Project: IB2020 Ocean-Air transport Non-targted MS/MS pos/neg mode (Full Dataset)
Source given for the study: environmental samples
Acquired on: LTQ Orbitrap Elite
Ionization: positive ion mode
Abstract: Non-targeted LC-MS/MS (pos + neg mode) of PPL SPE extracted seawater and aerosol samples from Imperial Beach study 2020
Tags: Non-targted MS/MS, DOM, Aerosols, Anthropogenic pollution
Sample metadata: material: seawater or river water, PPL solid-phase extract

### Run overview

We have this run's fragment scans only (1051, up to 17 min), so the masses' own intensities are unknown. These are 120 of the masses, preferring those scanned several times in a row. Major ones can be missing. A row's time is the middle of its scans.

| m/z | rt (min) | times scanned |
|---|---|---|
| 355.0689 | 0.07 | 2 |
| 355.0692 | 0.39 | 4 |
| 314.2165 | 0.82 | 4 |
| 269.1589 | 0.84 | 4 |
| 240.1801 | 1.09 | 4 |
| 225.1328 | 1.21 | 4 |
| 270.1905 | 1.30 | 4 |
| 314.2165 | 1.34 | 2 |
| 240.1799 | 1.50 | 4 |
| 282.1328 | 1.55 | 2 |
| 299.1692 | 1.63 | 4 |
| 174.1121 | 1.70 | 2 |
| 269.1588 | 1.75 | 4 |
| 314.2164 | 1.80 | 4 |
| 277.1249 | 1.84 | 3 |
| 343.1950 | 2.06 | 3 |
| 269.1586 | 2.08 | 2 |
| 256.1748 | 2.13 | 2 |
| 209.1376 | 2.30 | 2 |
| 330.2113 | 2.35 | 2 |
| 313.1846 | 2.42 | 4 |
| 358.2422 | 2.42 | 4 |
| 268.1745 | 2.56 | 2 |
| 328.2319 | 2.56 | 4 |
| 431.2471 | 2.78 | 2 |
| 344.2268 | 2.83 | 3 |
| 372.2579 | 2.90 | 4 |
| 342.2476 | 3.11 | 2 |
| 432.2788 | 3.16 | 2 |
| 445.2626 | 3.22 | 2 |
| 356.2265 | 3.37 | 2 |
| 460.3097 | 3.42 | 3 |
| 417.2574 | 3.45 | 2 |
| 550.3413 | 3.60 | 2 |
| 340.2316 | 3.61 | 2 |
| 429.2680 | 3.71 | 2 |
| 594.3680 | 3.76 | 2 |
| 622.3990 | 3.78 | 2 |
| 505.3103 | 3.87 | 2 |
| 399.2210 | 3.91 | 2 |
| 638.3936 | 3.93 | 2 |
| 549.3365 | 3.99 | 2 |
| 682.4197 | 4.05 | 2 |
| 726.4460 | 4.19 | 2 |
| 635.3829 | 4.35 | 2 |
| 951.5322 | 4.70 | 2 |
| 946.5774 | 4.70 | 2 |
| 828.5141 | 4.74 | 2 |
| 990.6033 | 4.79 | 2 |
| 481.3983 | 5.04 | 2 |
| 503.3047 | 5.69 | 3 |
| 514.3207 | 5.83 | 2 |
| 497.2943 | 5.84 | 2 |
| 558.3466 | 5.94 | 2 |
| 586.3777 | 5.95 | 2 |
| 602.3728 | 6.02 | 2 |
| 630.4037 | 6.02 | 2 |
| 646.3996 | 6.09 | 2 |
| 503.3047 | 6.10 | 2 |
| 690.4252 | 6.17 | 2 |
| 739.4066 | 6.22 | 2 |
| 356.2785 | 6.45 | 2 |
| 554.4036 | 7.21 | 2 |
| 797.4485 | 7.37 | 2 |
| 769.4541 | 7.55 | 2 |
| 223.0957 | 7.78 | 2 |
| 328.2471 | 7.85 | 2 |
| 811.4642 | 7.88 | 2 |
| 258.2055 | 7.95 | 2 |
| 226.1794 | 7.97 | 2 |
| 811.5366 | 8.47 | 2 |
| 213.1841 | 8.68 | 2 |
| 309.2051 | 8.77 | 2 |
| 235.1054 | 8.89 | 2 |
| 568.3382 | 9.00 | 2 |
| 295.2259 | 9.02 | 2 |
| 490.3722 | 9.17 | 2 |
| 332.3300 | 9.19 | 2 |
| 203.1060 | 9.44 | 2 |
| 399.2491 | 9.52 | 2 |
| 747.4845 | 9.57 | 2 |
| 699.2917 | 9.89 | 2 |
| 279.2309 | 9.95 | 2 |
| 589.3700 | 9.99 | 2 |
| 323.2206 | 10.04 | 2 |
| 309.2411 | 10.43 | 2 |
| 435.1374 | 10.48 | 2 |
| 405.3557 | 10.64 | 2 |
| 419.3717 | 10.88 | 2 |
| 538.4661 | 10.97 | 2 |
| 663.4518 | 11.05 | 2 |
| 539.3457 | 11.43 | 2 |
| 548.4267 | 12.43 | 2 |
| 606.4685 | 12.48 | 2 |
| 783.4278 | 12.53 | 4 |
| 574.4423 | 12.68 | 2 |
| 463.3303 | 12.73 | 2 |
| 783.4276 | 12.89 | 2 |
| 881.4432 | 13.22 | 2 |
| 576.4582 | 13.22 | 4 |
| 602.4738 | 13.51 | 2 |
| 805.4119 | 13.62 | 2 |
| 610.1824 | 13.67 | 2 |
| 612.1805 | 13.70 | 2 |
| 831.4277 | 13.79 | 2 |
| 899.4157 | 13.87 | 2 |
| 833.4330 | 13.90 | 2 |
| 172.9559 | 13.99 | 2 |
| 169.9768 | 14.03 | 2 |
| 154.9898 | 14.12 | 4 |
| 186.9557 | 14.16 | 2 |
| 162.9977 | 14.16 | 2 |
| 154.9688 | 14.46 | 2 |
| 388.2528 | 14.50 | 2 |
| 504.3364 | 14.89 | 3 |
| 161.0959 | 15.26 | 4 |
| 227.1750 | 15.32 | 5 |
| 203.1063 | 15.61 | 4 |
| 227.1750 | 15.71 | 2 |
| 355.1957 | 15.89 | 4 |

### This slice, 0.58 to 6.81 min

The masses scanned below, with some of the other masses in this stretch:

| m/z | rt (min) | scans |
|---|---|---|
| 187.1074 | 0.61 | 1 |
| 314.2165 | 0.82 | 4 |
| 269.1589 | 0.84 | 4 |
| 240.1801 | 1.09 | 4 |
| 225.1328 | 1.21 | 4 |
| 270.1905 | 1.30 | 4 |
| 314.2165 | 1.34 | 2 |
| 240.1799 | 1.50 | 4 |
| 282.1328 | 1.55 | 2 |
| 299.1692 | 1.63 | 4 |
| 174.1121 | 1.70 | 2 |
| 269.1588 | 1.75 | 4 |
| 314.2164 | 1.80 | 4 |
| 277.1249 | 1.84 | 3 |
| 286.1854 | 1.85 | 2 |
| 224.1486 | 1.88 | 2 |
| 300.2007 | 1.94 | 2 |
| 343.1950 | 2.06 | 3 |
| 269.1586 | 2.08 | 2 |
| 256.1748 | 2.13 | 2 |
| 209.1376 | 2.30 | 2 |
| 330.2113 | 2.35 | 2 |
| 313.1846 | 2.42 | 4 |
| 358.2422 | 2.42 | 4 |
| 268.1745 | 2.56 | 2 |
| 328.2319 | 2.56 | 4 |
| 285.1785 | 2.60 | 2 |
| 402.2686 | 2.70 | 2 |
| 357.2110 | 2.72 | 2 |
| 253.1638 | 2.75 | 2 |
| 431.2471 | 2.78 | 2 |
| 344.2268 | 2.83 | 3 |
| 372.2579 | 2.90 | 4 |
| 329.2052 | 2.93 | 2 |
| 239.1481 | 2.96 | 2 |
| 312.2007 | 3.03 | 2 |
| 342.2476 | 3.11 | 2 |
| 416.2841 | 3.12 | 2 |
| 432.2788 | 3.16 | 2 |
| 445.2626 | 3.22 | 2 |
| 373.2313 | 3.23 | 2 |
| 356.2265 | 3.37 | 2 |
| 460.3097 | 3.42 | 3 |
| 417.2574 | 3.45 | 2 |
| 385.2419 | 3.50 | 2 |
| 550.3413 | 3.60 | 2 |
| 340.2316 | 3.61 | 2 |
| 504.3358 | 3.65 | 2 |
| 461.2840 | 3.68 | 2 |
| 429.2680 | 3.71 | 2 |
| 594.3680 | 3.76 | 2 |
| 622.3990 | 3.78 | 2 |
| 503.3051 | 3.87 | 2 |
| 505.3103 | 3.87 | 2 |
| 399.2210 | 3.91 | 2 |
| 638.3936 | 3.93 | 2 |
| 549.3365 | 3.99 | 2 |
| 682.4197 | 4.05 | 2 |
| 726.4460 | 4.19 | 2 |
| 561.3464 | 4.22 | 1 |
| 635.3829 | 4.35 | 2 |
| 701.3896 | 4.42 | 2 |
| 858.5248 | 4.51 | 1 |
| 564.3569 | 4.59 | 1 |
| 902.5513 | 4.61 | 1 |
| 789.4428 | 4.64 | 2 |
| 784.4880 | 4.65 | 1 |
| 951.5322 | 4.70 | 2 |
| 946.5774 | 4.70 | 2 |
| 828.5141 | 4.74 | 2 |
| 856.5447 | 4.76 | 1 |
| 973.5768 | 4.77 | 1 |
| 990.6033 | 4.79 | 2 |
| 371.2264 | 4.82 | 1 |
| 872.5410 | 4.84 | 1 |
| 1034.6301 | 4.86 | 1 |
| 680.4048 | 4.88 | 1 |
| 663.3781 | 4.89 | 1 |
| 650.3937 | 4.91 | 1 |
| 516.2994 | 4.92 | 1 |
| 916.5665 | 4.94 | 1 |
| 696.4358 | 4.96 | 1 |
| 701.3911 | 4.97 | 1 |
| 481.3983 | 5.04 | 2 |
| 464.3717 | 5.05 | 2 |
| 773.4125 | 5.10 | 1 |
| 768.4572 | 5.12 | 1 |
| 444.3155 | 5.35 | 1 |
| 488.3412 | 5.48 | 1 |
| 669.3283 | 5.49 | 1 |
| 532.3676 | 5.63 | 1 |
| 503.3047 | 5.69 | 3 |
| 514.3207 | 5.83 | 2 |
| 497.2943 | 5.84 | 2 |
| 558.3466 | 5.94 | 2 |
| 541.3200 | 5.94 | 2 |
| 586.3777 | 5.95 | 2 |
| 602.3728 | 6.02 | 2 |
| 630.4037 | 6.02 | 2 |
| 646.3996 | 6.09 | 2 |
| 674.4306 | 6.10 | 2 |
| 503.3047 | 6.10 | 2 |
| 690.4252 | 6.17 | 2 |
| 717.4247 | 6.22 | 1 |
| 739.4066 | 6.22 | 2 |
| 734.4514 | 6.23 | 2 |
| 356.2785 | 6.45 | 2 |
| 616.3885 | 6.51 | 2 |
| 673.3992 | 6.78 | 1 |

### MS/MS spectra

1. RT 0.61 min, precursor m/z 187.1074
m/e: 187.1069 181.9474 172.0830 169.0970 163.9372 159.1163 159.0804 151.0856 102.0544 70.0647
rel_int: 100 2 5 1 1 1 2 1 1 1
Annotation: C8H15N2O3+; most likely C8H14N2O3 as [M+H]+. No structure assigned.
Structure candidates for C8H14N2O3 [M+H]+, most likely first: COC1=C(N)CC(O)(CO)CC1=N (0.20) | CC12CNCC(=O)N1C(CO)CO2 (0.04) | other (0.76)
Peak formulas, by exact mass: 70.0647 = C4H8N+ | 102.0544 = C4H8NO2+ (loss of C4H7NO) | 151.0856 = C8H11N2O+ (loss of 2 H2O) | 169.0970 = C8H13N2O2+ (loss of H2O) | 187.1069 = C8H15N2O3+ (precursor)

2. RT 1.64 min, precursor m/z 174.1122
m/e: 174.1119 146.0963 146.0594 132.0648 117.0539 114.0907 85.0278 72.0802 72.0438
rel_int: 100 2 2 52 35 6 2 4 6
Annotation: C8H16NO3+; most likely C8H15NO3 as [M+H]+. No structure assigned.
Structure candidates for C8H15NO3 [M+H]+, most likely first: methyl 2-propan-2-yl-1,2-oxazolidine-5-carboxylate, COC(=O)C1CCN(C(C)C)O1 (0.17) | other (0.83)
Peak formulas, by exact mass: 72.0438 = C3H6NO+ | 72.0802 = C4H10N+ | 114.0907 = C6H12NO+ (loss of C2H4O2) | 117.0539 = C5H9O3+ (loss of C3H7N) | 132.0648 = C5H10NO3+ (loss of C3H6) | 174.1119 = C8H16NO3+ (precursor)

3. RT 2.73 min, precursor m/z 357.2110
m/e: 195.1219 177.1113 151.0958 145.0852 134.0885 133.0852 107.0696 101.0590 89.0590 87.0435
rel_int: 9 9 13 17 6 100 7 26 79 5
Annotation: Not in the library, but it fragments like Nonaethylene glycol (OCCOCCOCCOCCOCCOCCOCCOCCOCCO) offset by -58.0419 = -C3H6O. (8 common, 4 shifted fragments) Formula C15H32O9, [M+H]+. Treat the relationship as a lead only.
Peak formulas, by exact mass: 87.0435 = C4H7O2+ | 89.0590 = C4H9O2+ | 107.0696 = C4H11O3+ | 133.0852 = C6H13O3+ | 177.1113 = C8H17O4+ | 195.1219 = C8H19O5+

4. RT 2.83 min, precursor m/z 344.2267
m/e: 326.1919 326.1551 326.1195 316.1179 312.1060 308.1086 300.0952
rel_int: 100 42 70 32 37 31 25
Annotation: The ion is C14H34NO8+. This scan alone may not settle the call.

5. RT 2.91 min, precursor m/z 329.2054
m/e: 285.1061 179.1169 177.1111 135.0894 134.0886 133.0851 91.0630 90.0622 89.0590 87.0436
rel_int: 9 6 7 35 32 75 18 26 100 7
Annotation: Fragments with one fitting formula: 133.0851 C6H13O3+, 89.0590 C4H9O2+, 87.0436 C4H7O2+. Often a marker: 133.0851 (polyethylene glycol unit), 89.0590 (polyethylene glycol unit); isomers are possible. No formula scored well. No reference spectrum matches.

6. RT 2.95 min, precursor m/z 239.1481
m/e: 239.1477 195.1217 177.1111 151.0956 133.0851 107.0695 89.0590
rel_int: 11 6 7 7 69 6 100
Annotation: Tentatively pentaethylene glycol, OCCOCCOCCOCCOCCO (C10H22O6, [M+H]+). Class: Organooxygen compounds.
Structure candidates for C10H22O6 [M+H]+, most likely first: pentaethylene glycol, OCCOCCOCCOCCOCCO (0.61) | other (0.39)
Peak formulas, by exact mass: 89.0590 = C4H9O2+ | 107.0695 = C4H11O3+ | 133.0851 = C6H13O3+ | 151.0956 = C6H15O4+ (loss of C4H8O2) | 177.1111 = C8H17O4+ (loss of C2H6O2) | 195.1217 = C8H19O5+ (loss of C2H4O) | 239.1477 = C10H23O6+ (precursor)

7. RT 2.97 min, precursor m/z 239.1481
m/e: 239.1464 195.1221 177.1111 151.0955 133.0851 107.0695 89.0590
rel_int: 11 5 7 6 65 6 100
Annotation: Tentatively pentaethylene glycol, OCCOCCOCCOCCOCCO (C10H22O6, [M+H]+). Class: Organooxygen compounds.
Structure candidates for C10H22O6 [M+H]+, most likely first: pentaethylene glycol, OCCOCCOCCOCCOCCO (0.61) | other (0.39)
Peak formulas, by exact mass: 89.0590 = C4H9O2+ | 107.0695 = C4H11O3+ | 133.0851 = C6H13O3+ | 151.0955 = C6H15O4+ (loss of C4H8O2) | 177.1111 = C8H17O4+ (loss of C2H6O2) | 195.1221 = C8H19O5+ (loss of C2H4O) | 239.1464 = C10H23O6+ (precursor)

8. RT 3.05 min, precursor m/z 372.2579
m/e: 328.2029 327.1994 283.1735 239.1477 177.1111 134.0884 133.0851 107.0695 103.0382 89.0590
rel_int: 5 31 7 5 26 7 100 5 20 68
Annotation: C16H38NO8+; most likely C16H34O8 as [M+NH4]+. No structure assigned. Class: Organooxygen compounds.
Peak formulas, by exact mass: 89.0590 = C4H9O2+ | 103.0382 = C4H7O3+ | 107.0695 = C4H11O3+ | 133.0851 = C6H13O3+ | 177.1111 = C8H17O4+ | 239.1477 = C10H23O6+ | 283.1735 = C12H27O7+ (loss of C4H11NO) | 327.1994 = C14H31O8+ (loss of C2H7N)

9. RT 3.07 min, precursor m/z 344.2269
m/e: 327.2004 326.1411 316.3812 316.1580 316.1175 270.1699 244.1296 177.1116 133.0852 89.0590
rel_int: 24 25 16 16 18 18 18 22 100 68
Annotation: Tentatively heptaethylene glycol, OCCOCCOCCOCCOCCOCCOCCO (C14H30O8, [M+NH4]+).

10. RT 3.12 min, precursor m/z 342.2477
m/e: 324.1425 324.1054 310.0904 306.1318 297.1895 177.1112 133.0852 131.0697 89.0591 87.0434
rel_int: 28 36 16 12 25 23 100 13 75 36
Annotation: C15H36NO7+; most likely C15H32O7 as [M+NH4]+. No structure assigned. This scan alone may not settle the call.
Peak formulas, by exact mass: 87.0434 = C4H7O2+ | 89.0591 = C4H9O2+ | 131.0697 = C6H11O3+ | 133.0852 = C6H13O3+ | 177.1112 = C8H17O4+ | 297.1895 = C13H29O7+ (loss of C2H7N)

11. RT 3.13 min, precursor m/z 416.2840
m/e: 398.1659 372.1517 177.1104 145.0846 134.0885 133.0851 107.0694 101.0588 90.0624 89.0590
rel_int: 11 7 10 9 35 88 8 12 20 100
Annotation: C18H42NO9+; most likely C18H38O9 as [M+NH4]+. No structure assigned. Class: Organooxygen compounds.
Structure candidates for C18H38O9 [M+NH4]+, most likely first: 3,6,9,12,15,18,21,24-octaoxahexacosan-1-ol, CCOCCOCCOCCOCCOCCOCCOCCOCCO (0.48) | OCCOCCOCCOCCCCOCCOCCOCCOCCO (0.06) | other (0.46)
Peak formulas, by exact mass: 89.0590 = C4H9O2+ | 101.0588 = C5H9O2+ | 107.0694 = C4H11O3+ | 133.0851 = C6H13O3+ | 145.0846 = C7H13O3+ | 177.1104 = C8H17O4+

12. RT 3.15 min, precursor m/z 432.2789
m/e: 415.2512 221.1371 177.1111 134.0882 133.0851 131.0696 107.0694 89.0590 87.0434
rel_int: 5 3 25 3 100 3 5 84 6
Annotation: Likely Nonaethylene glycol, OCCOCCOCCOCCOCCOCCOCCOCCOCCO (C18H38O10, [M+NH4]+).
Structure candidates for C18H38O10 [M+NH4]+, most likely first: Nonaethylene glycol, OCCOCCOCCOCCOCCOCCOCCOCCOCCO (0.88) | other (0.12)
Peak formulas, by exact mass: 87.0434 = C4H7O2+ | 89.0590 = C4H9O2+ from *CCOCCO | 107.0694 = C4H11O3+ from *OCCOCCO | 133.0851 = C6H13O3+ from *CCOCCOCCO | 177.1111 = C8H17O4+ from *CCOCCOCCOCCO | 415.2512 = C18H39O10+ (loss of NH3)

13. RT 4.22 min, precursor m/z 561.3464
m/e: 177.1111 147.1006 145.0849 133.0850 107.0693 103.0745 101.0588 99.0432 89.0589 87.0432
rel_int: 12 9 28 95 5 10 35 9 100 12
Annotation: The ion is C25H53O13+. Class: Organooxygen compounds.
Peak formulas, by exact mass: 87.0432 = C4H7O2+ | 89.0589 = C4H9O2+ | 99.0432 = C5H7O2+ | 101.0588 = C5H9O2+ | 103.0745 = C5H11O2+ | 107.0693 = C4H11O3+ | 133.0850 = C6H13O3+ | 145.0849 = C7H13O3+ | 147.1006 = C7H15O3+ | 177.1111 = C8H17O4+

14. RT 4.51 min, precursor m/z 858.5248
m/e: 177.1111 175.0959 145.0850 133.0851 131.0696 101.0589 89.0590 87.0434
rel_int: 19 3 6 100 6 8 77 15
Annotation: Best ion formula, uncertain: C37H80NO20+.
Peak formulas, by exact mass: 87.0434 = C4H7O2+ | 89.0590 = C4H9O2+ | 101.0589 = C5H9O2+ | 131.0696 = C6H11O3+ | 133.0851 = C6H13O3+ | 145.0850 = C7H13O3+ | 177.1111 = C8H17O4+

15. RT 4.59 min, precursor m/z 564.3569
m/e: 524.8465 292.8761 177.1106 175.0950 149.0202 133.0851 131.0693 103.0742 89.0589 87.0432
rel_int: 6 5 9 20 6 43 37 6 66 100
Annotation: Likely dodecaethylene glycol, OCCOCCOCCOCCOCCOCCOCCOCCOCCOCCOCCOCCO (C24H50O13, [M+NH4]+).
Structure candidates for C24H50O13 [M+NH4]+, most likely first: dodecaethylene glycol, OCCOCCOCCOCCOCCOCCOCCOCCOCCOCCOCCOCCO (0.82) | other (0.18)
Peak formulas, by exact mass: 87.0432 = C4H7O2+ | 89.0589 = C4H9O2+ from *CCOCCO | 103.0742 = C5H11O2+ | 131.0693 = C6H11O3+ | 133.0851 = C6H13O3+ from *CCOCCOCCO | 175.0950 = C8H15O4+ | 177.1106 = C8H17O4+ from *CCOCCOCCOCCO

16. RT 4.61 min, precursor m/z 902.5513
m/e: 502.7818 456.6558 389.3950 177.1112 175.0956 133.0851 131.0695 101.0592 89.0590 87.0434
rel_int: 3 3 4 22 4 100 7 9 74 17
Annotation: Best ion formula, uncertain: C39H84NO21+.
Peak formulas, by exact mass: 87.0434 = C4H7O2+ | 89.0590 = C4H9O2+ | 101.0592 = C5H9O2+ | 131.0695 = C6H11O3+ | 133.0851 = C6H13O3+ | 177.1112 = C8H17O4+

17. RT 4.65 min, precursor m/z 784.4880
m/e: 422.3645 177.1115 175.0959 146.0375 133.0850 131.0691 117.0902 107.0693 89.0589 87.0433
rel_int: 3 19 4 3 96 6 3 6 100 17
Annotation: Likely HO-PEG17-OH, OCCOCCOCCOCCOCCOCCOCCOCCOCCOCCOCCOCCOCCOCCOCCOCCOCCO (C34H70O18, [M+NH4]+). Class: Organooxygen compounds.
Structure candidates for C34H70O18 [M+NH4]+, most likely first: HO-PEG17-OH, OCCOCCOCCOCCOCCOCCOCCOCCOCCOCCOCCOCCOCCOCCOCCOCCOCCO (0.87) | other (0.13)
Peak formulas, by exact mass: 87.0433 = C4H7O2+ | 89.0589 = C4H9O2+ from *CCOCCO | 107.0693 = C4H11O3+ from *OCCOCCO | 131.0691 = C6H11O3+ | 133.0850 = C6H13O3+ from *CCOCCOCCO | 177.1115 = C8H17O4+ from *CCOCCOCCOCCO

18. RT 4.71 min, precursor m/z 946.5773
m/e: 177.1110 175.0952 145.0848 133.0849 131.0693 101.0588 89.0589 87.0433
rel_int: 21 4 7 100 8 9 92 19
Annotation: C41H88NO22+; most likely C41H84O22 as [M+NH4]+. No structure assigned.
Peak formulas, by exact mass: 87.0433 = C4H7O2+ | 89.0589 = C4H9O2+ | 101.0588 = C5H9O2+ | 131.0693 = C6H11O3+ | 133.0849 = C6H13O3+ | 145.0848 = C7H13O3+ | 175.0952 = C8H15O4+ | 177.1110 = C8H17O4+

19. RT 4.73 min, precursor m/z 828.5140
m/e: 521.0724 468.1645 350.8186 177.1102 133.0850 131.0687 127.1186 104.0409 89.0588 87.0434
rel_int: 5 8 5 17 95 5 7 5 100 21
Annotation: Tentatively OCCOCCOCCOCCOCCOCCOCCOCCOCCOCCOCCOCCOCCOCCOCCOCCOCCOCCO (C36H74O19, [M+NH4]+). Class: Organooxygen compounds.
Structure candidates for C36H74O19 [M+NH4]+, most likely first: OCCOCCOCCOCCOCCOCCOCCOCCOCCOCCOCCOCCOCCOCCOCCOCCOCCOCCO (0.67) | other (0.33)
Peak formulas, by exact mass: 87.0434 = C4H7O2+ | 89.0588 = C4H9O2+ | 131.0687 = C6H11O3+ | 133.0850 = C6H13O3+ | 177.1102 = C8H17O4+

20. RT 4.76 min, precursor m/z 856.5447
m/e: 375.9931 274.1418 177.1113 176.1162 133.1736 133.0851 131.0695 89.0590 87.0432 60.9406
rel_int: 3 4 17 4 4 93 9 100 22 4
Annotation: Best ion formula, uncertain: C38H82NO19+. Class: Organooxygen compounds.
Structure candidates for C38H78O19 [M+NH4]+, most likely first: CCC(CO)(COCCOCCOCCOCCOCCOCCOCCOCCO)COCCOCCOCCOCCOCCOCCOCCOCCO (in silico) (0.08) | OCCOCCOCCOCCOCCOCCOCCOCCOCCCCOCCOCCOCCOCCOCCOCCOCCOCCOCCO (0.04) | other (0.88)
Peak formulas, by exact mass: 87.0432 = C4H7O2+ | 89.0590 = C4H9O2+ | 131.0695 = C6H11O3+ | 133.0851 = C6H13O3+ | 177.1113 = C8H17O4+

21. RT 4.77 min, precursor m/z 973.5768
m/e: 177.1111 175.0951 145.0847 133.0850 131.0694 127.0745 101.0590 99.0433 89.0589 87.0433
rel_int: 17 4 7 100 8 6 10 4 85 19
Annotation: Fragments with one fitting formula: 145.0847 C7H13O3+, 133.0850 C6H13O3+, 131.0694 C6H11O3+, 127.0745 C7H11O2+, 101.0590 C5H9O2+, 89.0589 C4H9O2+, 87.0433 C4H7O2+. Often a marker: 133.0850 (polyethylene glycol unit), 89.0589 (polyethylene glycol unit); isomers are possible. No formula scored well. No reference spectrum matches.

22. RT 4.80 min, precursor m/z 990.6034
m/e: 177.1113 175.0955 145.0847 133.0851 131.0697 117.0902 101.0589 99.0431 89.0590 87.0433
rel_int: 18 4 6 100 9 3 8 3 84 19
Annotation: Fragments with one fitting formula: 145.0847 C7H13O3+, 133.0851 C6H13O3+, 131.0697 C6H11O3+, 101.0589 C5H9O2+, 89.0590 C4H9O2+, 87.0433 C4H7O2+. Often a marker: 133.0851 (polyethylene glycol unit), 89.0590 (polyethylene glycol unit); isomers are possible. No formula scored well. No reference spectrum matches.

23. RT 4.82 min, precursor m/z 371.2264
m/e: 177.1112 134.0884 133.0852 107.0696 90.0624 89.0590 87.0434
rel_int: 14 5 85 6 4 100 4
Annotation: Tentatively Octaethylene glycol, OCCOCCOCCOCCOCCOCCOCCOCCO (C16H34O9, [M+H]+). Class: Organooxygen compounds.
Structure candidates for C16H34O9 [M+H]+, most likely first: Octaethylene glycol, OCCOCCOCCOCCOCCOCCOCCOCCO (0.57) | other (0.43)
Peak formulas, by exact mass: 87.0434 = C4H7O2+ | 89.0590 = C4H9O2+ | 107.0696 = C4H11O3+ | 133.0852 = C6H13O3+ | 177.1112 = C8H17O4+

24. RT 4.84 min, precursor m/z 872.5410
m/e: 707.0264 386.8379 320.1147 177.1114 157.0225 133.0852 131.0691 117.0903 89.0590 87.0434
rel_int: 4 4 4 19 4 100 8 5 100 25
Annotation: Likely OCCOCCOCCOCCOCCOCCOCCOCCOCCOCCOCCOCCOCCOCCOCCOCCOCCOCCOCCO (C38H78O20, [M+NH4]+). Class: Organooxygen compounds.
Structure candidates for C38H78O20 [M+NH4]+, most likely first: OCCOCCOCCOCCOCCOCCOCCOCCOCCOCCOCCOCCOCCOCCOCCOCCOCCOCCOCCO (0.72) | other (0.28)
Peak formulas, by exact mass: 87.0434 = C4H7O2+ | 89.0590 = C4H9O2+ from *CCOCCO | 117.0903 = C6H13O2+ | 131.0691 = C6H11O3+ | 133.0852 = C6H13O3+ from *CCOCCOCCO | 177.1114 = C8H17O4+ from *CCOCCOCCOCCO

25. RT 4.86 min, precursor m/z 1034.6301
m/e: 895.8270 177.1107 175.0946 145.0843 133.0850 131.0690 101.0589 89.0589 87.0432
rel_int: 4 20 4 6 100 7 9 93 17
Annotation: C45H96NO24+; most likely C45H92O24 as [M+NH4]+. No structure assigned.
Structure candidates for C45H92O24 [M+NH4]+, most likely first: OCCOCCOCCOCCOCCOCCOCCOCC(COCCOCCOCCOCCOCCOCCOCCO)OCCOCCOCCOCCOCCOCCOCCO (0.50) | other (0.50)
Peak formulas, by exact mass: 87.0432 = C4H7O2+ | 89.0589 = C4H9O2+ | 101.0589 = C5H9O2+ | 131.0690 = C6H11O3+ | 133.0850 = C6H13O3+ | 145.0843 = C7H13O3+ | 177.1107 = C8H17O4+

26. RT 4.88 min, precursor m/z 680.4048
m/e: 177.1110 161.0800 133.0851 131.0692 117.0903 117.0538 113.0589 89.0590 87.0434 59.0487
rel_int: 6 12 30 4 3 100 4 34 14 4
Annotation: Tentatively COC(=O)COCCOCCOCCOCCOCCOCCOCCOCCOCCOCCOCCOCCOCCO (C29H58O16, [M+NH4]+). Class: Carboxylic acids and derivatives.
Structure candidates for C29H58O16 [M+NH4]+, most likely first: COC(=O)COCCOCCOCCOCCOCCOCCOCCOCCOCCOCCOCCOCCOCCO (0.69) | O=C(O)CCOCCOCCOCCOCCOCCOCCOCCOCCOCCOCCOCCOCCOCCO (0.03) | other (0.28)
Peak formulas, by exact mass: 59.0487 = C3H7O+ | 87.0434 = C4H7O2+ | 89.0590 = C4H9O2+ | 117.0538 = C5H9O3+ | 133.0851 = C6H13O3+ | 161.0800 = C7H13O4+ | 177.1110 = C8H17O4+

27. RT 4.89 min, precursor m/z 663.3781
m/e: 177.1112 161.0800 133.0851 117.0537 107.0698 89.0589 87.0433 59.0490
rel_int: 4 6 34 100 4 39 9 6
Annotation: Comes out with scan 26, and the two masses fit one molecule, C29H58O16, as [M+NH4]+ there and [M+H]+ here. So this ion is probably C29H59O16+.
Peak formulas, by exact mass: 59.0490 = C3H7O+ | 87.0433 = C4H7O2+ | 89.0589 = C4H9O2+ | 117.0537 = C5H9O3+ | 133.0851 = C6H13O3+ | 161.0800 = C7H13O4+

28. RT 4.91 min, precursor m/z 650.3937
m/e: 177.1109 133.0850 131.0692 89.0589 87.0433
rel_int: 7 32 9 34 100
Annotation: Likely CC(=O)OCCOCCOCCOCCOCCOCCOCCOCCOCCOCCOCCOCCOCCO (C28H56O15, [M+NH4]+). Class: Carboxylic acids and derivatives.
Structure candidates for C28H56O15 [M+NH4]+, most likely first: CC(=O)OCCOCCOCCOCCOCCOCCOCCOCCOCCOCCOCCOCCOCCO (0.75) | other (0.25)
Peak formulas, by exact mass: 87.0433 = C4H7O2+ | 89.0589 = C4H9O2+ | 131.0692 = C6H11O3+ | 133.0850 = C6H13O3+ | 177.1109 = C8H17O4+

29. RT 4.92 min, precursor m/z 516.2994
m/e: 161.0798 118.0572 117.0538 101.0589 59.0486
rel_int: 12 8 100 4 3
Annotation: C22H46NO12+; most likely C22H42O12 as [M+NH4]+. No structure assigned. Class: Carboxylic acids and derivatives.
Structure candidates for C22H42O12 [M+NH4]+, most likely first: CCOC(=O)CCOCCOCCOCCOCCOCCOCCOCCOCC(=O)OC (0.46) | other (0.54)
Peak formulas, by exact mass: 101.0589 = C5H9O2+ | 117.0538 = C5H9O3+ | 161.0798 = C7H13O4+

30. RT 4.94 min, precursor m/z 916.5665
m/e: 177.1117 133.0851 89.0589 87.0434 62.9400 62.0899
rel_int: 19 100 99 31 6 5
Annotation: Likely OCCOCCOCCOCCOCCOCCOCCOCCOCCOCCOCCOCCOCCOCCOCCOCCOCCOCCOCCOCCO (C40H82O21, [M+NH4]+). Class: Organooxygen compounds.
Structure candidates for C40H82O21 [M+NH4]+, most likely first: OCCOCCOCCOCCOCCOCCOCCOCCOCCOCCOCCOCCOCCOCCOCCOCCOCCOCCOCCOCCO (0.76) | other (0.24)
Peak formulas, by exact mass: 87.0434 = C4H7O2+ | 89.0589 = C4H9O2+ from *CCOCCO | 133.0851 = C6H13O3+ from *CCOCCOCCO | 177.1117 = C8H17O4+ from *CCOCCOCCOCCO

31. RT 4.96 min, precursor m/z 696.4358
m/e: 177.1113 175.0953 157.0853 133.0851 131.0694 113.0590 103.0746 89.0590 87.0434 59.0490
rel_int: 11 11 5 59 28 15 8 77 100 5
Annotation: Tentatively HO-PEG15-OH, OCCOCCOCCOCCOCCOCCOCCOCCOCCOCCOCCOCCOCCOCCOCCO (C30H62O16, [M+NH4]+).
Structure candidates for C30H62O16 [M+NH4]+, most likely first: HO-PEG15-OH, OCCOCCOCCOCCOCCOCCOCCOCCOCCOCCOCCOCCOCCOCCOCCO (0.53) | COC(COCCOCCOCCOCCOCCOCCOCCOCCOCCOCCOCCOCCOCCO)OC (in silico) (0.03) | other (0.44)
Peak formulas, by exact mass: 59.0490 = C3H7O+ | 87.0434 = C4H7O2+ | 89.0590 = C4H9O2+ | 103.0746 = C5H11O2+ | 113.0590 = C6H9O2+ | 131.0694 = C6H11O3+ | 133.0851 = C6H13O3+ | 157.0853 = C8H13O3+ | 175.0953 = C8H15O4+ | 177.1113 = C8H17O4+

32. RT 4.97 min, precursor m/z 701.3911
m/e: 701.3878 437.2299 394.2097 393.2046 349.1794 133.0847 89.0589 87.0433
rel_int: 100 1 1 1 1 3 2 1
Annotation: Comes out with scan 31, and together they fit one molecule, C30H62O16, as [M+NH4]+ there and [M+Na]+ here. Likely HO-PEG15-OH, OCCOCCOCCOCCOCCOCCOCCOCCOCCOCCOCCOCCOCCOCCOCCO (C30H62O16, [M+Na]+).
Structure candidates for C30H62O16 [M+Na]+, most likely first: HO-PEG15-OH, OCCOCCOCCOCCOCCOCCOCCOCCOCCOCCOCCOCCOCCOCCOCCO (0.84) | other (0.16)
Peak formulas, by exact mass: 87.0433 = C4H7O2+ | 89.0589 = C4H9O2+ from *CCOCCO | 133.0847 = C6H13O3+ from *CCOCCOCCO | 701.3878 = C30H62NaO16+ (precursor)

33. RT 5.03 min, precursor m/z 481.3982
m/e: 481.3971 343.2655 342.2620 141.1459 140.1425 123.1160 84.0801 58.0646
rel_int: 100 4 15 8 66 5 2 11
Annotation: C28H53N2O4+; most likely C28H52N2O4 as [M+H]+. No structure assigned. Class: Fatty Acyls.
Peak formulas, by exact mass: 58.0646 = C3H8N+ | 123.1160 = C9H15+ | 140.1425 = C9H18N+ | 342.2620 = C19H36NO4+ | 481.3971 = C28H53N2O4+ (precursor)

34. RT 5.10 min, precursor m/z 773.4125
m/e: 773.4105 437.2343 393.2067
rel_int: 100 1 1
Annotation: C33H66NaO18+; most likely C33H66O18 as [M+Na]+. No structure assigned. Class: Carboxylic acids and derivatives. This scan alone may not settle the call.
Structure candidates for C33H66O18 [M+Na]+, most likely first: COC(=O)COCCOCCOCCOCCOCCOCCOCCOCCOCCOCCOCCOCCOCCOCCOCCO (0.17) | O=C(O)CCOCCOCCOCCOCCOCCOCCOCCOCCOCCOCCOCCOCCOCCOCCOCCO (0.13) | other (0.70)
Peak formulas, by exact mass: 393.2067 = C16H34NaO9+ | 773.4105 = C33H66NaO18+ (precursor)

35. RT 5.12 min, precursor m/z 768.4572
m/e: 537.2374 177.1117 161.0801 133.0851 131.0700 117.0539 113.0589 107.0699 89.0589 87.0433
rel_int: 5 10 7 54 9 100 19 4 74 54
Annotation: Comes out with scan 34, and the two masses fit one molecule, C33H66O18, as [M+Na]+ there and [M+NH4]+ here. Tentatively COC(=O)COCCOCCOCCOCCOCCOCCOCCOCCOCCOCCOCCOCCOCCOCCOCCO (C33H66O18, [M+NH4]+). Class: Carboxylic acids and derivatives.
Structure candidates for C33H66O18 [M+NH4]+, most likely first: COC(=O)COCCOCCOCCOCCOCCOCCOCCOCCOCCOCCOCCOCCOCCOCCOCCO (0.51) | O=C(O)CCOCCOCCOCCOCCOCCOCCOCCOCCOCCOCCOCCOCCOCCOCCOCCO (0.09) | other (0.40)
Peak formulas, by exact mass: 87.0433 = C4H7O2+ | 89.0589 = C4H9O2+ | 113.0589 = C6H9O2+ | 117.0539 = C5H9O3+ | 131.0700 = C6H11O3+ | 133.0851 = C6H13O3+ | 161.0801 = C7H13O4+ | 177.1117 = C8H17O4+

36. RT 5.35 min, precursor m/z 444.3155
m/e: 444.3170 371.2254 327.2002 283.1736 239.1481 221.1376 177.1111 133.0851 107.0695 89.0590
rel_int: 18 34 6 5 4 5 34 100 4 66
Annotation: C20H46NO9+; most likely C20H42O9 as [M+NH4]+. No structure assigned. Class: Organooxygen compounds.
Structure candidates for C20H42O9 [M+NH4]+, most likely first: CC(C)(C)OCCOCCOCCOCCOCCOCCOCCOCCO (0.36) | CCC(C)OCCOCCOCCOCCOCCOCCOCCOCCO (0.06) | other (0.58)
Peak formulas, by exact mass: 89.0590 = C4H9O2+ | 133.0851 = C6H13O3+ | 177.1111 = C8H17O4+ | 221.1376 = C10H21O5+ | 283.1736 = C12H27O7+ | 327.2002 = C14H31O8+ | 371.2254 = C16H35O9+ (loss of C4H11N) | 444.3170 = C20H46NO9+ (precursor)

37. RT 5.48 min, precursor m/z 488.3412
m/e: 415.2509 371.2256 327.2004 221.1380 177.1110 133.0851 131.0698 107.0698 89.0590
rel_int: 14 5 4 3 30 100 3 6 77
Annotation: C22H50NO10+; most likely C22H46O10 as [M+NH4]+. No structure assigned.
Structure candidates for C22H46O10 [M+NH4]+, most likely first: CCCCC(O)COCCOCCOCCOCCOCCOCCOCCOCCO (0.17) | CC(C)CC(O)COCCOCCOCCOCCOCCOCCOCCOCCO (0.04) | CCC(C)C(O)COCCOCCOCCOCCOCCOCCOCCOCCO (0.04) | CCCCOCCOCCOCCOCCOCCOCCOCCOCCOCCO (0.04) | other (0.71)
Peak formulas, by exact mass: 89.0590 = C4H9O2+ | 107.0698 = C4H11O3+ | 133.0851 = C6H13O3+ | 177.1110 = C8H17O4+ | 371.2256 = C16H35O9+ | 415.2509 = C18H39O10+ (loss of C4H11N)

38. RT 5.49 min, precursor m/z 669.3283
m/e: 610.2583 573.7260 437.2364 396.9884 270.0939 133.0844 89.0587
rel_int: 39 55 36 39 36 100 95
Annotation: C28H54NaO16+; most likely C28H54O16 as [M+Na]+. No structure assigned. Class: Carboxylic acids and derivatives. Another ion of the same compound would help confirm this.
Peak formulas, by exact mass: 89.0587 = C4H9O2+ | 133.0844 = C6H13O3+ | 437.2364 = C20H37O10+

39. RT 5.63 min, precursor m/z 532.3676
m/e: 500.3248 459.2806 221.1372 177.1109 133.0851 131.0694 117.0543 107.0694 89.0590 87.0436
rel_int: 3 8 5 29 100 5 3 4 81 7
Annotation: C24H54NO11+; most likely C24H50O11 as [M+NH4]+. No structure assigned.
Structure candidates for C24H50O11 [M+NH4]+, most likely first: CC(CO)OCC(C)OCC(C)OCC(C)OCCOCCOCCOCCOCCOCCO (in silico) (0.08) | CCCCOCCOCCOCCOCCOCCOCCOCCOCCOCCOCCO (0.08) | CCC(C)OCCOCCOCCOCCOCCOCCOCCOCCOCCOCCO (0.04) | other (0.80)
Peak formulas, by exact mass: 87.0436 = C4H7O2+ | 89.0590 = C4H9O2+ | 131.0694 = C6H11O3+ | 133.0851 = C6H13O3+ | 177.1109 = C8H17O4+ | 221.1372 = C10H21O5+

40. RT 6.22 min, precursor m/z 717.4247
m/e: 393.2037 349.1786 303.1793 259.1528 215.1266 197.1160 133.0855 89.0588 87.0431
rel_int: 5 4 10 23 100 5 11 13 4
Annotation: C33H65O16+; most likely C33H64O16 as [M+H]+. No structure assigned.
Structure candidates for C33H64O16 [M+H]+, most likely first: O=C(O)CCCCCCCC(=O)OCCOCCOCCOCCOCCOCCOCCOCCOCCOCCOCCOCCO (in silico) (0.09) | O=C(CCCCCCCC(=O)OCCOCCOCCOCCOCCOCCO)OCCOCCOCCOCCOCCOCCO (in silico) (0.03) | other (0.88)
Peak formulas, by exact mass: 89.0588 = C4H9O2+ | 133.0855 = C6H13O3+ | 197.1160 = C11H17O3+ | 215.1266 = C11H19O4+ | 259.1528 = C13H23O5+ | 393.2037 = C25H29O4+

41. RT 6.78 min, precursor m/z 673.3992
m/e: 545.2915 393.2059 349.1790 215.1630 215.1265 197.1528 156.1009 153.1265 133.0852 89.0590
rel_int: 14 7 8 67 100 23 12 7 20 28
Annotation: The ion is C31H61O15+. Another ion of the same compound would help confirm this.
Peak formulas, by exact mass: 89.0590 = C4H9O2+ | 133.0852 = C6H13O3+ | 153.1265 = C10H17O+ | 197.1528 = C12H21O2+ | 215.1265 = C11H19O4+ | 215.1630 = C12H23O3+

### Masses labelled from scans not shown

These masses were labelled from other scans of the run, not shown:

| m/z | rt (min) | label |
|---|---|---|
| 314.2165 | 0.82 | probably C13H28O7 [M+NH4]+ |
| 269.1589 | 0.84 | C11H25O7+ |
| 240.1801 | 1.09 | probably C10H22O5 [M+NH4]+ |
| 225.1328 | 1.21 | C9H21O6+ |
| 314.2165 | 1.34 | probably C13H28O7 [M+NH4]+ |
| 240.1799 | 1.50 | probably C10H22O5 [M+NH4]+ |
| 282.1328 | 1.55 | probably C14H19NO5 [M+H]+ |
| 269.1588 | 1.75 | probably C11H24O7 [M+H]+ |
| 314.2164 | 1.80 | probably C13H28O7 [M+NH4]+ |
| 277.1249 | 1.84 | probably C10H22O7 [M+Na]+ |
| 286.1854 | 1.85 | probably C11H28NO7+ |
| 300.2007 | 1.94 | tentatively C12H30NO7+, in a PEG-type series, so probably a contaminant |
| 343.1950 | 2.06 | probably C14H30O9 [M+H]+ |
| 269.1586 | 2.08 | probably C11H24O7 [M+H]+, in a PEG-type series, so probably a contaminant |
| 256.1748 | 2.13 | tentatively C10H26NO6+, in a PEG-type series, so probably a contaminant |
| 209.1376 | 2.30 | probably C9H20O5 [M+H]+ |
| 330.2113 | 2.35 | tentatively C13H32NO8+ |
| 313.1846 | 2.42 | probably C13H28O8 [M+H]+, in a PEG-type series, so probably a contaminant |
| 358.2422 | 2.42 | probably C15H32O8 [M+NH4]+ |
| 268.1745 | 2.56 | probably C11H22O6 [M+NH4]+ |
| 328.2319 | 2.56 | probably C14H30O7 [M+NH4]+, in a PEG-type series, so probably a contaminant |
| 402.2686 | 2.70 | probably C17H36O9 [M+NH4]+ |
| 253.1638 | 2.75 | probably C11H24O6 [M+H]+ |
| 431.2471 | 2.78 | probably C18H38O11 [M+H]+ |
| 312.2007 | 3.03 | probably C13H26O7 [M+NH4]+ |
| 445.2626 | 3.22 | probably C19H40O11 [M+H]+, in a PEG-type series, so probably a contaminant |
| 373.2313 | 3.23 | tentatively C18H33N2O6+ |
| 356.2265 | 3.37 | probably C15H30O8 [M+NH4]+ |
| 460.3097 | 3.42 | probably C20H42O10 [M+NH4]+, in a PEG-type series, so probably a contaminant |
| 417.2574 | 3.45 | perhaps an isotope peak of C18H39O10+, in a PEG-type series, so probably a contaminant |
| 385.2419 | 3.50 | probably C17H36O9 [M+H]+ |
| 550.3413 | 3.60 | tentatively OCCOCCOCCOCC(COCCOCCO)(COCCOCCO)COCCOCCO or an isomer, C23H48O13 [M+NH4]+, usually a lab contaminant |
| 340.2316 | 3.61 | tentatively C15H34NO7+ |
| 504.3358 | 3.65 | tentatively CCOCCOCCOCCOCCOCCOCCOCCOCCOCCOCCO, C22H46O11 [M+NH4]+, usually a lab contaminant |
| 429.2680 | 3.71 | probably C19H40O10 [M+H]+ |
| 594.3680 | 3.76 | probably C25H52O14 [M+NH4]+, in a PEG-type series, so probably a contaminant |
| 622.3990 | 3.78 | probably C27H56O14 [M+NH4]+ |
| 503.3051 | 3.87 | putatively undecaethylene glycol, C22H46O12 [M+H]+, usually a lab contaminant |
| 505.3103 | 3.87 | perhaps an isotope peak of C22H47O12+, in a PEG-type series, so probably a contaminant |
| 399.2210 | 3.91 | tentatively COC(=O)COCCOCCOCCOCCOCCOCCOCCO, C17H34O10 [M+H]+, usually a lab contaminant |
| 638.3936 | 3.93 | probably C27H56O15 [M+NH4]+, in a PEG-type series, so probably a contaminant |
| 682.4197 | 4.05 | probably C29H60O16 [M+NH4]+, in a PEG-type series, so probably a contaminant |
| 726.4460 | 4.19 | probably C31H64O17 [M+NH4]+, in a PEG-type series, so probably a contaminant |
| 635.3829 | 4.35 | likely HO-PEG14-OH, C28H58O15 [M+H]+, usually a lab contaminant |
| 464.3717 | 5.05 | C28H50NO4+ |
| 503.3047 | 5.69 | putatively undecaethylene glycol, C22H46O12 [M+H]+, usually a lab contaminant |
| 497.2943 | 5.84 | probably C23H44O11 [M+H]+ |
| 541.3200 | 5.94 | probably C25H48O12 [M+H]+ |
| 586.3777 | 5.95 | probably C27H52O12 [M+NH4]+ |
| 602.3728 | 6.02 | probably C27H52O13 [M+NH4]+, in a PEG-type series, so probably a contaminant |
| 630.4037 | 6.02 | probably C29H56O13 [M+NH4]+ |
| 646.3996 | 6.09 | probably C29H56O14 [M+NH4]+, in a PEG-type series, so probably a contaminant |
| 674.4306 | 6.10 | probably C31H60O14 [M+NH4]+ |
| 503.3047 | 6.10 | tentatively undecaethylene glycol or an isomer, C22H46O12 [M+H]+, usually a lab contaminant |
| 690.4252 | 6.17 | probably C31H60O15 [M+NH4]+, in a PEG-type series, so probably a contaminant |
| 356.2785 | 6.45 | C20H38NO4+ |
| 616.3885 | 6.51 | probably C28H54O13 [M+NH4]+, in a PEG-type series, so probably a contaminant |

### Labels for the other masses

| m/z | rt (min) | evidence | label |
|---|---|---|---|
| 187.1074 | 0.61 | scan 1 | probably C8H14N2O3 [M+H]+ |
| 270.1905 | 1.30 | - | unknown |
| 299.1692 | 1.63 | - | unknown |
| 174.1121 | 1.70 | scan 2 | probably C8H15NO3 [M+H]+ |
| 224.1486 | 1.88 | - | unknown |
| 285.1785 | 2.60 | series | likely an ethoxylated polymer, one of a series with steps of C2H4O |
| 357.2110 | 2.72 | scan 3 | probably C15H32O9 [M+H]+, in a PEG-type series, so probably a contaminant |
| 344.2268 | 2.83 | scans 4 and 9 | tentatively heptaethylene glycol, C14H30O8 [M+NH4]+, usually a lab contaminant |
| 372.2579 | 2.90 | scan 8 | probably C16H34O8 [M+NH4]+, in a PEG-type series, so probably a contaminant |
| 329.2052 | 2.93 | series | likely an ethoxylated polymer, one of a series with steps of C2H4O |
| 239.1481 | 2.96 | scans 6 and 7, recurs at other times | tentatively pentaethylene glycol, C10H22O6 [M+H]+, usually a lab contaminant (perhaps background, or a peak's tail) |
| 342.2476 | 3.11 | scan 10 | probably C15H32O7 [M+NH4]+ |
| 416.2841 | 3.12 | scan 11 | probably C18H38O9 [M+NH4]+, in a PEG-type series, so probably a contaminant |
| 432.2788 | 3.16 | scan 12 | likely Nonaethylene glycol, C18H38O10 [M+NH4]+, usually a lab contaminant |
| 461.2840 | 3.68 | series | likely an ethoxylated polymer, one of a series with steps of C2H4O |
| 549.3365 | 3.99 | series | likely an ethoxylated polymer, one of a series with steps of C2H4O |
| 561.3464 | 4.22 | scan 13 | C25H53O13+ |
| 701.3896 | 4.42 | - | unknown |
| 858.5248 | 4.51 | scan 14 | tentatively C37H80NO20+, in a PEG-type series, so probably a contaminant |
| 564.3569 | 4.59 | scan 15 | likely dodecaethylene glycol, C24H50O13 [M+NH4]+, usually a lab contaminant |
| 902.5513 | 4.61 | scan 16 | tentatively C39H84NO21+, in a PEG-type series, so probably a contaminant |
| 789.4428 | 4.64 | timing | probably [M+Na]+ of the molecule that gives 784.4880 (likely HO-PEG17-OH), usually a lab contaminant |
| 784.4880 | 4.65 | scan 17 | likely HO-PEG17-OH, C34H70O18 [M+NH4]+, usually a lab contaminant |
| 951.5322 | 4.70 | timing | probably [M+Na]+ of the molecule that gives 946.5774 (C41H84O22), in a PEG-type series, so probably a contaminant |
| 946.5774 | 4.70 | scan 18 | probably C41H84O22 [M+NH4]+, in a PEG-type series, so probably a contaminant |
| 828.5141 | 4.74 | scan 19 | tentatively OCCOCCOCCOCCOCCOCCOCCOCCOCCOCCOCCOCCOCCOCCOCCOCCOCCOCCO, C36H74O19 [M+NH4]+, usually a lab contaminant |
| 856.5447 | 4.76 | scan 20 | tentatively C38H82NO19+ |
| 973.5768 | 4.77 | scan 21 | unknown |
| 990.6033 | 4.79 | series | likely an ethoxylated polymer, one of a series with steps of C2H4O |
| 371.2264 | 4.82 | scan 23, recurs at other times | tentatively Octaethylene glycol, C16H34O9 [M+H]+, usually a lab contaminant (perhaps background, or a peak's tail) |
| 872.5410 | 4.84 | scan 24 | likely OCCOCCOCCOCCOCCOCCOCCOCCOCCOCCOCCOCCOCCOCCOCCOCCOCCOCCOCCO, C38H78O20 [M+NH4]+, usually a lab contaminant |
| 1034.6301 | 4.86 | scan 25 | probably C45H92O24 [M+NH4]+, in a PEG-type series, so probably a contaminant |
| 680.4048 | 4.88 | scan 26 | tentatively COC(=O)COCCOCCOCCOCCOCCOCCOCCOCCOCCOCCOCCOCCOCCO, C29H58O16 [M+NH4]+, usually a lab contaminant |
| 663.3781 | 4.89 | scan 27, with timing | probably [M+H]+ of the molecule that gives 680.4048 (C29H58O16), usually a lab contaminant |
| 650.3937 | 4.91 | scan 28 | likely CC(=O)OCCOCCOCCOCCOCCOCCOCCOCCOCCOCCOCCOCCOCCO, C28H56O15 [M+NH4]+, usually a lab contaminant |
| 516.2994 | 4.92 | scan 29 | probably C22H42O12 [M+NH4]+ |
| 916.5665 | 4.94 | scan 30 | likely OCCOCCOCCOCCOCCOCCOCCOCCOCCOCCOCCOCCOCCOCCOCCOCCOCCOCCOCCOCCO, C40H82O21 [M+NH4]+, usually a lab contaminant |
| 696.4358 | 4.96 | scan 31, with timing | probably [M+NH4]+ of the molecule that gives 701.3911 (likely HO-PEG15-OH), usually a lab contaminant |
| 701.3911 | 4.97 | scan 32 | likely HO-PEG15-OH, C30H62O16 [M+Na]+, usually a lab contaminant |
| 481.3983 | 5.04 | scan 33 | probably C28H52N2O4 [M+H]+ |
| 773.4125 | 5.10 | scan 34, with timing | probably [M+Na]+ of the molecule that gives 768.4572 (C33H66O18), usually a lab contaminant |
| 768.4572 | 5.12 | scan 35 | tentatively COC(=O)COCCOCCOCCOCCOCCOCCOCCOCCOCCOCCOCCOCCOCCOCCOCCO, C33H66O18 [M+NH4]+, usually a lab contaminant |
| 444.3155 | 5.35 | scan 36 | probably C20H42O9 [M+NH4]+ |
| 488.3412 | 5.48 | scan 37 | probably C22H46O10 [M+NH4]+ |
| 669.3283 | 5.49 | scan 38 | probably C28H54O16 [M+Na]+ |
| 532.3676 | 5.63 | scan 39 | probably C24H50O11 [M+NH4]+ |
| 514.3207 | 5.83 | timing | probably [M+NH4]+ of the molecule that gives 497.2943 (C23H44O11) |
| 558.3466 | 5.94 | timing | probably [M+NH4]+ of the molecule that gives 541.3200 (C25H48O12) |
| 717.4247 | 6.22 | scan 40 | probably C33H64O16 [M+H]+ |
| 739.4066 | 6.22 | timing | probably [M+Na]+ of the molecule that gives 717.4247 (C33H64O16) |
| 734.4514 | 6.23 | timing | probably [M+NH4]+ of the molecule that gives 717.4247 (C33H64O16) |
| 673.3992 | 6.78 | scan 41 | probably C31H61O15+ |

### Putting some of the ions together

- At 4.65 min, 2 masses probably come from one molecule, likely HO-PEG17-OH (C34H70O18), usually a lab contaminant: 784.4880 [M+NH4]+ and 789.4428 [M+Na]+.
- At 4.70 min, 2 masses probably come from one molecule, C41H84O22, in a PEG-type series, so probably a contaminant: 946.5774 [M+NH4]+ and 951.5322 [M+Na]+.
- At 4.88 min, 2 masses probably come from one molecule, tentatively COC(=O)COCCOCCOCCOCCOCCOCCOCCOCCOCCOCCOCCOCCOCCO (C29H58O16), usually a lab contaminant: 680.4048 [M+NH4]+ and 663.3781 [M+H]+.
- At 4.97 min, 2 masses probably come from one molecule, likely HO-PEG15-OH (C30H62O16), usually a lab contaminant: 701.3911 [M+Na]+ and 696.4358 [M+NH4]+.
- At 5.12 min, 2 masses probably come from one molecule, tentatively COC(=O)COCCOCCOCCOCCOCCOCCOCCOCCOCCOCCOCCOCCOCCOCCOCCO (C33H66O18), usually a lab contaminant: 768.4572 [M+NH4]+ and 773.4125 [M+Na]+.
- At 5.84 min, 2 masses probably come from one molecule, C23H44O11: 497.2943 [M+H]+ and 514.3207 [M+NH4]+.
- At 5.94 min, 2 masses probably come from one molecule, C25H48O12: 541.3200 [M+H]+ and 558.3466 [M+NH4]+.
- At 6.22 min, 3 masses probably come from one molecule, C33H64O16: 717.4247 [M+H]+, 739.4066 [M+Na]+ and 734.4514 [M+NH4]+.